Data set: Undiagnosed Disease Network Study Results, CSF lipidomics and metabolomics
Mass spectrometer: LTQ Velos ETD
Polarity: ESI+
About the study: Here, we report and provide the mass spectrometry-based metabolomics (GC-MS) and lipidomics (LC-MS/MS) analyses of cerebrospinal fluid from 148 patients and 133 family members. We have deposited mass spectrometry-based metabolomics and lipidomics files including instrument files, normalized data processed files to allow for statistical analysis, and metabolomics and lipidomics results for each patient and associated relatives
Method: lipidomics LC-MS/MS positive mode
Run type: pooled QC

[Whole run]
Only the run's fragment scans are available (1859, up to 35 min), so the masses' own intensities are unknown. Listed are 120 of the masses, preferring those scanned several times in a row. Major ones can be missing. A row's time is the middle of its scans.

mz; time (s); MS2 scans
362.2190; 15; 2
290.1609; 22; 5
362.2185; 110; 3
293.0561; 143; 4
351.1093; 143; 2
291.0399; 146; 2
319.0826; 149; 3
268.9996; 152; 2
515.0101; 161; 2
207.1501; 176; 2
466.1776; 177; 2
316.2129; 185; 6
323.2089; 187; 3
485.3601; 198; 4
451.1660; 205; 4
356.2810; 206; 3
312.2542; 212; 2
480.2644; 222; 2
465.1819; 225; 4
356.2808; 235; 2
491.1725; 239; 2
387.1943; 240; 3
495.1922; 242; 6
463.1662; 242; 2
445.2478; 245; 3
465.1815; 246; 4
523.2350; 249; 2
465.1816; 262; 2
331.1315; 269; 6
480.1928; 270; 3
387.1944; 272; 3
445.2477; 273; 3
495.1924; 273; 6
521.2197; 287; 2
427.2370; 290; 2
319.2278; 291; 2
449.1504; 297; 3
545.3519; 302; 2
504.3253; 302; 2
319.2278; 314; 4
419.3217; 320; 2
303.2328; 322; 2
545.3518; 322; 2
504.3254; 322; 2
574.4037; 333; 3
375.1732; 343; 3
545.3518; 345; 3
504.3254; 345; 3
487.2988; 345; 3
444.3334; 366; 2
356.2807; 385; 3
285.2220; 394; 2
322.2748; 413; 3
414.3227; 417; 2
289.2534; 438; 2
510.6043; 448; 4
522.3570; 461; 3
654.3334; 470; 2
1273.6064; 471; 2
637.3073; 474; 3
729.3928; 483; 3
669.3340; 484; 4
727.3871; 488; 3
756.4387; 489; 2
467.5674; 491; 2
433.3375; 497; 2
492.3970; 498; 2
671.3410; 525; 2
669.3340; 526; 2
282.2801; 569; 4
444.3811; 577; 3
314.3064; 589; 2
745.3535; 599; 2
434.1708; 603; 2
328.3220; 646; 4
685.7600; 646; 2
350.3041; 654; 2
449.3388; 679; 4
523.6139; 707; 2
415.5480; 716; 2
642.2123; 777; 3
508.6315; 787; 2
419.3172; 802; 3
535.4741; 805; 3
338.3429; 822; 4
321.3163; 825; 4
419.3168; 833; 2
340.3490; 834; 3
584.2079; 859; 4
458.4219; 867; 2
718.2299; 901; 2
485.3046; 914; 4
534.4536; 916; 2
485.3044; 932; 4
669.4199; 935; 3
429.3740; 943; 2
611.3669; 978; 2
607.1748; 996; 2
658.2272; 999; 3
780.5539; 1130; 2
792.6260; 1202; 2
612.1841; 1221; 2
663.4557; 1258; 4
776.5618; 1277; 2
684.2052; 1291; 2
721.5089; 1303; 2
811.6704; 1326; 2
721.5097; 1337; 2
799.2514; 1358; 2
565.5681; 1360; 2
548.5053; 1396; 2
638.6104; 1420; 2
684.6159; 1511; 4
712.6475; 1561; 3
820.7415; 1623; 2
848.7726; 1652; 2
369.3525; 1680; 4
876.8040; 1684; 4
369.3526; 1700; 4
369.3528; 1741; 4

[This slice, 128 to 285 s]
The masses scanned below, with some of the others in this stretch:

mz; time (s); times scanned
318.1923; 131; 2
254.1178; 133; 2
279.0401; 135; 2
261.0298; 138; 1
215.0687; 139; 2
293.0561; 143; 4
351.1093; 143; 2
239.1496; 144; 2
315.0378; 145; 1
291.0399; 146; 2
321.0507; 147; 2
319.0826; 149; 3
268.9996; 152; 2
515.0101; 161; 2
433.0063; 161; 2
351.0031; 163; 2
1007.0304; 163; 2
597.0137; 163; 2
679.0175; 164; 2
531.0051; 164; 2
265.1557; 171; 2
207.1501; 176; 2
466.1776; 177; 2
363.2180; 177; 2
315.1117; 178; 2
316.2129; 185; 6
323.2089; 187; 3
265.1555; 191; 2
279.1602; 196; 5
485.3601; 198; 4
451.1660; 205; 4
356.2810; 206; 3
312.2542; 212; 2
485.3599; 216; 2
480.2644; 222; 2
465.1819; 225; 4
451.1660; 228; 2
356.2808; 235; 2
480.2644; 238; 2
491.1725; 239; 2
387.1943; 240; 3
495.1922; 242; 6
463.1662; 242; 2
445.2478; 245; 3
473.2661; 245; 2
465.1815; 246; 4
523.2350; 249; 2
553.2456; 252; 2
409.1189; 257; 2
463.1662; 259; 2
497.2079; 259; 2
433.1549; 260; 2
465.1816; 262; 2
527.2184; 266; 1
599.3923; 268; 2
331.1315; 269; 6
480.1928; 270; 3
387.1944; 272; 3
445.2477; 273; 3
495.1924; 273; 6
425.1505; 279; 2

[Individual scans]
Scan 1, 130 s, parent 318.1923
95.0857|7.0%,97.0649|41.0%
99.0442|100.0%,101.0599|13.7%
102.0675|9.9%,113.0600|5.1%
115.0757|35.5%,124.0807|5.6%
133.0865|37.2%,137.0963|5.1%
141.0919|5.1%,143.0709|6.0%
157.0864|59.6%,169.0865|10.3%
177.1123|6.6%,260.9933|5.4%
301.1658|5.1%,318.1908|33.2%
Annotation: Ion formula C15H28NO6+; adduct and structure open.
Peak formulas, by exact mass: m/z 95.0857 C7H11+; m/z 97.0649 C6H9O+; m/z 99.0442 C5H7O2+; m/z 101.0599 C5H9O2+; m/z 113.0600 C6H9O2+; m/z 115.0757 C6H11O2+; m/z 133.0865 C6H13O3+ (loss of C9H15NO3); m/z 137.0963 C9H13O+ (loss of C6H15NO5); m/z 141.0919 C8H13O2+ (loss of C7H15NO4); m/z 143.0709 C7H11O3+ (loss of C8H17NO3); m/z 157.0864 C8H13O3+ (loss of C7H15NO3); m/z 169.0865 C9H13O3+ (loss of C6H15NO3); m/z 177.1123 C8H17O4+ (loss of C7H11NO2); m/z 301.1658 C15H25O6+ (loss of NH3); m/z 318.1908 precursor

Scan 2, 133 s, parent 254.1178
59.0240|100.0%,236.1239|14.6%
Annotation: Ion formula probably C16H16NO2+. A better scan would help confirm this. Much of the strong signal is not assigned to this ion.

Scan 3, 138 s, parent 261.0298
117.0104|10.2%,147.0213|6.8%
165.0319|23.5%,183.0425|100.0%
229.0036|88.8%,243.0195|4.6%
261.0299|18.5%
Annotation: Reads as metal adduct ion.

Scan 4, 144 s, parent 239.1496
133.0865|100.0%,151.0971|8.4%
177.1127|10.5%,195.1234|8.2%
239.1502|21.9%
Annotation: pentaethylene glycol, OCCOCCOCCOCCOCCO; C10H22O6, [M+H]+. No standard was run. Class: Organooxygen compounds.
Peak formulas, by exact mass: m/z 133.0865 C6H13O3+ (piece *CCOCCOCCO); m/z 151.0971 C6H15O4+ (piece *OCCOCCOCCO); m/z 177.1127 C8H17O4+ (piece *CCOCCOCCOCCO); m/z 195.1234 C8H19O5+ (loss of C2H4O); m/z 239.1502 precursor
Possible structures for C10H22O6 [M+H]+ (probability): pentaethylene glycol, OCCOCCOCCOCCOCCO: 0.93; not listed: 0.07

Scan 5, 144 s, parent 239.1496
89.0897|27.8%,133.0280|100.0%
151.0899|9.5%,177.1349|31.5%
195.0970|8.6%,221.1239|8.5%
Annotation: Ion formula C10H23O6+; adduct and structure open. A better scan would help confirm this. Much of the strong signal is not assigned to this ion.

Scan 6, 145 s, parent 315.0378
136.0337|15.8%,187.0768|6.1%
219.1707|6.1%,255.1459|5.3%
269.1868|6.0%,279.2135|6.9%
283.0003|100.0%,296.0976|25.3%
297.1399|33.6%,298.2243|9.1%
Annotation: Ion formula probably C7H18NaO8P2+. A better scan would help confirm this.

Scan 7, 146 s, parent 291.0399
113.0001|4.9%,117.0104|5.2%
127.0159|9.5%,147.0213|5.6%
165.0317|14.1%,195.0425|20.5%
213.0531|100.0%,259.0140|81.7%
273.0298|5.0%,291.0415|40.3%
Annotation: Reads as metal adduct ion.

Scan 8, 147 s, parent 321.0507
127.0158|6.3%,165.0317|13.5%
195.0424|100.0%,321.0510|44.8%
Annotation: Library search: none. Tentative formulas, best first: C8H19O9P2+ 0.86. Top candidate: [M+H]+ of C8H18O9P2. Assuming C8H19O9P2+: peaks explained: 195.0424 C6H12O5P+, 165.0317 C5H10O4P+, 127.0158 C2H8O4P+.

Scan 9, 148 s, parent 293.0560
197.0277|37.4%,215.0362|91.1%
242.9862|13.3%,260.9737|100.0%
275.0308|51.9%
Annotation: Ion formula probably C7H19O8P2+. Another ion of the same compound would help confirm this. Much of the strong signal is not assigned to this ion.

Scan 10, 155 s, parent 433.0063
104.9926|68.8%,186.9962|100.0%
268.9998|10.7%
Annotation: Probably not a sample metabolite as such: salt cluster ion, C10H15O10Na6+.

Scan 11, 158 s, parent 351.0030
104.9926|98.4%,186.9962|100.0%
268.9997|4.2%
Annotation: Probably not a sample metabolite as such: salt cluster ion, C8H12O8Na5+.

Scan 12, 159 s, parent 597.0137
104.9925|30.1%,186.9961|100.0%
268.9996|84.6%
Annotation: Probably not a sample metabolite as such: salt cluster ion, C14H21O14Na8+.

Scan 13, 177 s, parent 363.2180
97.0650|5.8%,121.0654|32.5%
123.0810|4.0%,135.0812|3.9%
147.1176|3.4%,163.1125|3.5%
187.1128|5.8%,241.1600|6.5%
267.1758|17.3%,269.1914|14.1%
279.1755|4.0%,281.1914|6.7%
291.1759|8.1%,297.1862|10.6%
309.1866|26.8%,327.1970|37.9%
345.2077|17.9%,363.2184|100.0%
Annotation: Level 2: Hydrocortisone | C21H30O5 | [M+H]+ | C1CC2=CC(=O)CCC2(C)C2C(O)CC3(C)C(CCC3(O)C(=O)CO)C12. (Lipids and lipid-like molecules > Steroids and steroid derivatives).
Peak formulas, by exact mass: m/z 97.0650 C6H9O+; m/z 121.0654 C8H9O+; m/z 123.0810 C8H11O+; m/z 135.0812 C9H11O+; m/z 147.1176 C11H15+; m/z 163.1125 C11H15O+; m/z 187.1128 C13H15O+ (loss of C8H16O4); m/z 241.1600 C17H21O+ (loss of C4H10O4); m/z 267.1758 C19H23O+; m/z 269.1914 C19H25O+ (loss of C2H6O4); m/z 279.1755 C20H23O+; m/z 281.1914 C20H25O+; m/z 291.1759 C21H23O+; m/z 297.1862 C20H25O2+; m/z 309.1866 C21H25O2+ (loss of 3 H2O); m/z 327.1970 C21H27O3+ (loss of 2 H2O); m/z 345.2077 C21H29O4+ (loss of H2O); m/z 363.2184 precursor

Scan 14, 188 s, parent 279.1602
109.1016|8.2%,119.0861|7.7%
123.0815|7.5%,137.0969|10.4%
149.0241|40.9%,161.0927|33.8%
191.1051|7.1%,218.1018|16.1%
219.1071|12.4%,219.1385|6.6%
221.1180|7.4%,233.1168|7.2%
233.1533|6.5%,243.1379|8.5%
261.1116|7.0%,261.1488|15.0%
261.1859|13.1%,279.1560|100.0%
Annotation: Ion formula C16H23O4+; adduct and structure open.
Peak formulas, by exact mass: m/z 109.1016 C8H13+ (loss of C8H10O4); m/z 119.0861 C9H11+ (loss of C7H12O4); m/z 123.0815 C8H11O+ (loss of C8H12O3); m/z 137.0969 C9H13O+ (loss of C7H10O3); m/z 149.0241 C8H5O3+ (loss of C8H18O); m/z 219.1385 C14H19O2+ (loss of C2H4O2); m/z 221.1180 C13H17O3+ (loss of C3H6O); m/z 261.1488 C16H21O3+ (loss of H2O)

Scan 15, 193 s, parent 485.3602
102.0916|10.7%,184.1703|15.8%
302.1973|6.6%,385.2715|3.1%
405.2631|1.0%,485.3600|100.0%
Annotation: Ion C26H49N2O6+, likely [M+H]+ of C26H48N2O6; structure open. Class: Piperidines.
Peak formulas, by exact mass: m/z 102.0916 C5H12NO+; m/z 184.1703 C11H22NO+; m/z 302.1973 C15H28NO5+ (loss of C11H21NO); m/z 385.2715 C20H37N2O5+ (loss of C6H12O); m/z 485.3600 precursor
Possible structures for C26H48N2O6 [M+H]+ (probability): CC1(C)CC(OC(=O)CCC(=O)OC2CC(C)(C)N(CCO)C(C)(C)C2)CC(C)(C)N1CCO: 0.49; CCON1C(C)(C)CC(OC(=O)CCC(=O)OC2CC(C)(C)N(OCC)C(C)(C)C2)CC1(C)C: 0.05; not listed: 0.46

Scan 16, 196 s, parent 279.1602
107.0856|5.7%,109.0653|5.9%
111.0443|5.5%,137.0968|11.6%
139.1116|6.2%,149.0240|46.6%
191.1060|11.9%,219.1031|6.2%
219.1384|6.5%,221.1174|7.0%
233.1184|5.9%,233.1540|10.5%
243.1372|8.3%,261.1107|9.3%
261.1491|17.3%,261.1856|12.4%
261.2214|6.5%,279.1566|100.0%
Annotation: Ion formula C16H23O4+; adduct and structure open.
Peak formulas, by exact mass: m/z 107.0856 C8H11+ (loss of C8H12O4); m/z 109.0653 C7H9O+ (loss of C9H14O3); m/z 111.0443 C6H7O2+ (loss of C10H16O2); m/z 137.0968 C9H13O+ (loss of C7H10O3); m/z 139.1116 C9H15O+ (loss of C7H8O3); m/z 149.0240 C8H5O3+ (loss of C8H18O); m/z 219.1031 C13H15O3+ (loss of C3H8O); m/z 219.1384 C14H19O2+ (loss of C2H4O2); m/z 221.1174 C13H17O3+ (loss of C3H6O); m/z 233.1184 C14H17O3+ (loss of C2H6O); m/z 233.1540 C15H21O2+ (loss of CH2O2); m/z 261.1491 C16H21O3+ (loss of H2O)

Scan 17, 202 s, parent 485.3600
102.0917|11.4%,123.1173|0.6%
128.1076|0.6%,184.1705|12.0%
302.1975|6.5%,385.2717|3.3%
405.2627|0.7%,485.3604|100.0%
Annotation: Ion C26H49N2O6+, likely [M+H]+ of C26H48N2O6; structure open. Class: Piperidines.
Peak formulas, by exact mass: m/z 102.0917 C5H12NO+; m/z 123.1173 C9H15+; m/z 128.1076 C7H14NO+; m/z 184.1705 C11H22NO+; m/z 302.1975 C15H28NO5+ (loss of C11H21NO); m/z 385.2717 C20H37N2O5+ (loss of C6H12O); m/z 485.3604 precursor
Possible structures for C26H48N2O6 [M+H]+ (probability): CC1(C)CC(OC(=O)CCC(=O)OC2CC(C)(C)N(CCO)C(C)(C)C2)CC(C)(C)N1CCO: 0.49; CCON1C(C)(C)CC(OC(=O)CCC(=O)OC2CC(C)(C)N(OCC)C(C)(C)C2)CC1(C)C: 0.05; not listed: 0.46

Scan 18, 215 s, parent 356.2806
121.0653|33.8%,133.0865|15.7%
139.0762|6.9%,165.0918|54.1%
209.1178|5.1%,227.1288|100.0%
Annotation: Ion formula C20H38NO4+; adduct and structure open. Class: Benzene and substituted derivatives.
Peak formulas, by exact mass: m/z 121.0653 C8H9O+; m/z 139.0762 C8H11O2+; m/z 165.0918 C10H13O2+; m/z 227.1288 C12H19O4+ (loss of C8H19N)

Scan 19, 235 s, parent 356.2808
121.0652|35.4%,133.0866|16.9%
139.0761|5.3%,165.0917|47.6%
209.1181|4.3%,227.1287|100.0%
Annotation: Ion formula C20H38NO4+; adduct and structure open. Class: Benzene and substituted derivatives.
Peak formulas, by exact mass: m/z 121.0652 C8H9O+; m/z 139.0761 C8H11O2+; m/z 165.0917 C10H13O2+; m/z 227.1287 C12H19O4+ (loss of C8H19N)

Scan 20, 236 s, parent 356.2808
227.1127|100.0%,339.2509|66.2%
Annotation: Ion formula C20H38NO4+; adduct and structure open. A better scan would help confirm this. Much of the strong signal is not assigned to this ion.

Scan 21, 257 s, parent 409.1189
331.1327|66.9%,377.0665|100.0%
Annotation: Reads as metal adduct ion. A better scan would help confirm this.

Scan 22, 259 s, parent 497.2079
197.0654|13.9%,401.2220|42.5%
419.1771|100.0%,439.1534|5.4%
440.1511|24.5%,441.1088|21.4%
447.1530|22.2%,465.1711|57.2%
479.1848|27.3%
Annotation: Ion formula probably C25H30ClN6O3+. A better scan would help confirm this.

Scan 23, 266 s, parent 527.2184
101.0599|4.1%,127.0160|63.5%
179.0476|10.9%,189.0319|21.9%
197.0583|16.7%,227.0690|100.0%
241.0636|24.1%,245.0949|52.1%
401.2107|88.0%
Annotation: Ion C22H41O10P2+, likely [M+H]+ of C22H40O10P2; structure open.
Peak formulas, by exact mass: m/z 101.0599 C5H9O2+; m/z 127.0160 C2H8O4P+; m/z 179.0476 C6H12O4P+; m/z 189.0319 C7H10O4P+; m/z 197.0583 C6H14O5P+; m/z 227.0690 C7H16O6P+; m/z 241.0636 C11H14O4P+; m/z 245.0949 C11H18O4P+; m/z 401.2107 C20H34O6P+ (loss of C2H7O4P)
Possible structures for C22H40O10P2 [M+H]+ (probability): COP(=O)(OC)OCC(CO)(CO)COP(=O)(OC)Oc1ccc(C(C)(C)C)cc1C(C)(C)C (in silico): 0.14; not listed: 0.86

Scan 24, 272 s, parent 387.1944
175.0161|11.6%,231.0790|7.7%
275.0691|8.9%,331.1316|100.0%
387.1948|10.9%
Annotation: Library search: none. Tentative formulas, best first: C19H32O6P+ 0.56; C24H28NaO3+ 0.09. Assuming C19H32O6P+: assigned product ions: 331.1316 C15H24O6P+, 275.0691 C11H16O6P+, 231.0790 C10H16O4P+, 175.0161 C6H8O4P+. Neutral losses: C4H8 to 331.1316.

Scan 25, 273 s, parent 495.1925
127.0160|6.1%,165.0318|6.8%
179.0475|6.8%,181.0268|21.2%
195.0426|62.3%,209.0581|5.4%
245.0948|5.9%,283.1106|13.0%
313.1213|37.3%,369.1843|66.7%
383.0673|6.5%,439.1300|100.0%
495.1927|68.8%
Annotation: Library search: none. Tentative formulas, best first: C21H37O9P2+ 0.84. Top candidate: [M+H]+ of C21H36O9P2. Assuming C21H37O9P2+: peaks explained: 439.1300 C17H29O9P2+, 383.0673 C13H21O9P2+, 369.1843 C19H30O5P+, 313.1213 C15H22O5P+, 283.1106 C14H20O4P+, 245.0948 C11H18O4P+, 209.0581 C7H14O5P+, 195.0426 C6H12O5P+, 181.0268 C5H10O5P+, 179.0475 C6H12O4P+, 165.0318 C5H10O4P+, 127.0160 C2H8O4P+. Neutral losses: C4H8 to 439.1300.

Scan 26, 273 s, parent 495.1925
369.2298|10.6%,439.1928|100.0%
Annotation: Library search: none. Tentative formulas, best first: C22H31N4O7S+ 0.09.

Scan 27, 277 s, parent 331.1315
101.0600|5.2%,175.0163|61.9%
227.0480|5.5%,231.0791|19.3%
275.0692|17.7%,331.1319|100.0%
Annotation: Ion formula probably C15H24O6P+.
Peak formulas, by exact mass: m/z 101.0600 C5H9O2+; m/z 175.0163 C6H8O4P+ (loss of C9H16O2); m/z 227.0480 C10H12O4P+ (loss of C5H12O2); m/z 231.0791 C10H16O4P+ (loss of C5H8O2); m/z 275.0692 C11H16O6P+ (loss of C4H8); m/z 331.1319 precursor
Possible structures for C15H23O6P [M+H]+ (probability): CCCCOP(=O)(OCC1(CO)COC1)Oc1ccccc1 (in silico): 0.15; not listed: 0.85

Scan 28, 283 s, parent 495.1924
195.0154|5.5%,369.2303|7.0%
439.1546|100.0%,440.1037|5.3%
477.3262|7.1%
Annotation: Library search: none. No confident formula.

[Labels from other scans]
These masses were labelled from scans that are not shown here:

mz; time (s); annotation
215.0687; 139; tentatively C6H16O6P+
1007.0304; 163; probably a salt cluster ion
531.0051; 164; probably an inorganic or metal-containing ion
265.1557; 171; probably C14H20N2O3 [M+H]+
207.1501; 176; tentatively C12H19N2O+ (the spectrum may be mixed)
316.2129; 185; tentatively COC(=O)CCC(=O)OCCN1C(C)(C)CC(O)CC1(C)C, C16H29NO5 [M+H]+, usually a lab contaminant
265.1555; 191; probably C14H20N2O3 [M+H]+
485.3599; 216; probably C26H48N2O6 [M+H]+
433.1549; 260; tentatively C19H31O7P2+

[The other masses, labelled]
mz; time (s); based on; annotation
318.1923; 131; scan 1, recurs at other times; C15H28NO6+ (perhaps background, or a peak's tail)
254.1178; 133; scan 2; tentatively C16H16NO2+ (the spectrum may be mixed)
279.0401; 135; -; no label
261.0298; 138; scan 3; probably a metal adduct ion
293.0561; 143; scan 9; tentatively C7H19O8P2+ (the spectrum may be mixed)
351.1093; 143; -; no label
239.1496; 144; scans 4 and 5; pentaethylene glycol, C10H22O6 [M+H]+, usually a lab contaminant
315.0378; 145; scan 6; tentatively C7H18NaO8P2+
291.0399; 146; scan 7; probably a metal adduct ion
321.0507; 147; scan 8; no label
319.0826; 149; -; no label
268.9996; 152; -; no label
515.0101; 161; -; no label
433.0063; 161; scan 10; probably a salt cluster ion
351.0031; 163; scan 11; probably a salt cluster ion
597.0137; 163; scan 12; probably a salt cluster ion
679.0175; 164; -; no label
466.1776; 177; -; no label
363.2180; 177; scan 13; putatively Hydrocortisone, C21H30O5 [M+H]+
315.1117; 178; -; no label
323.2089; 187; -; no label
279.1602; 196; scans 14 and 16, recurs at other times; C16H23O4+ (perhaps background, or a peak's tail)
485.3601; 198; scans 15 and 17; probably C26H48N2O6 [M+H]+
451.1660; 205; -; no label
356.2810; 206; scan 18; C20H38NO4+
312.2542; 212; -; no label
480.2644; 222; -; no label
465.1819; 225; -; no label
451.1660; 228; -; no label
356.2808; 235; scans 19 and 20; C20H38NO4+
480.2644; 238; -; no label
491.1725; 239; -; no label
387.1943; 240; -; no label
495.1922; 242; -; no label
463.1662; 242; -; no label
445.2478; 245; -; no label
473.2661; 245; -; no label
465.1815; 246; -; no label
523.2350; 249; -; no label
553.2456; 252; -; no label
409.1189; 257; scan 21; probably a metal adduct ion
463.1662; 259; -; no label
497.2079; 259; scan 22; tentatively C25H30ClN6O3+
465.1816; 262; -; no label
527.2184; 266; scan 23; probably C22H40O10P2 [M+H]+
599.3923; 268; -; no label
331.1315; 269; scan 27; tentatively C15H24O6P+
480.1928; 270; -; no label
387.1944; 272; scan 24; no label
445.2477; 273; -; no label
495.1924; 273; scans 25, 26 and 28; no label
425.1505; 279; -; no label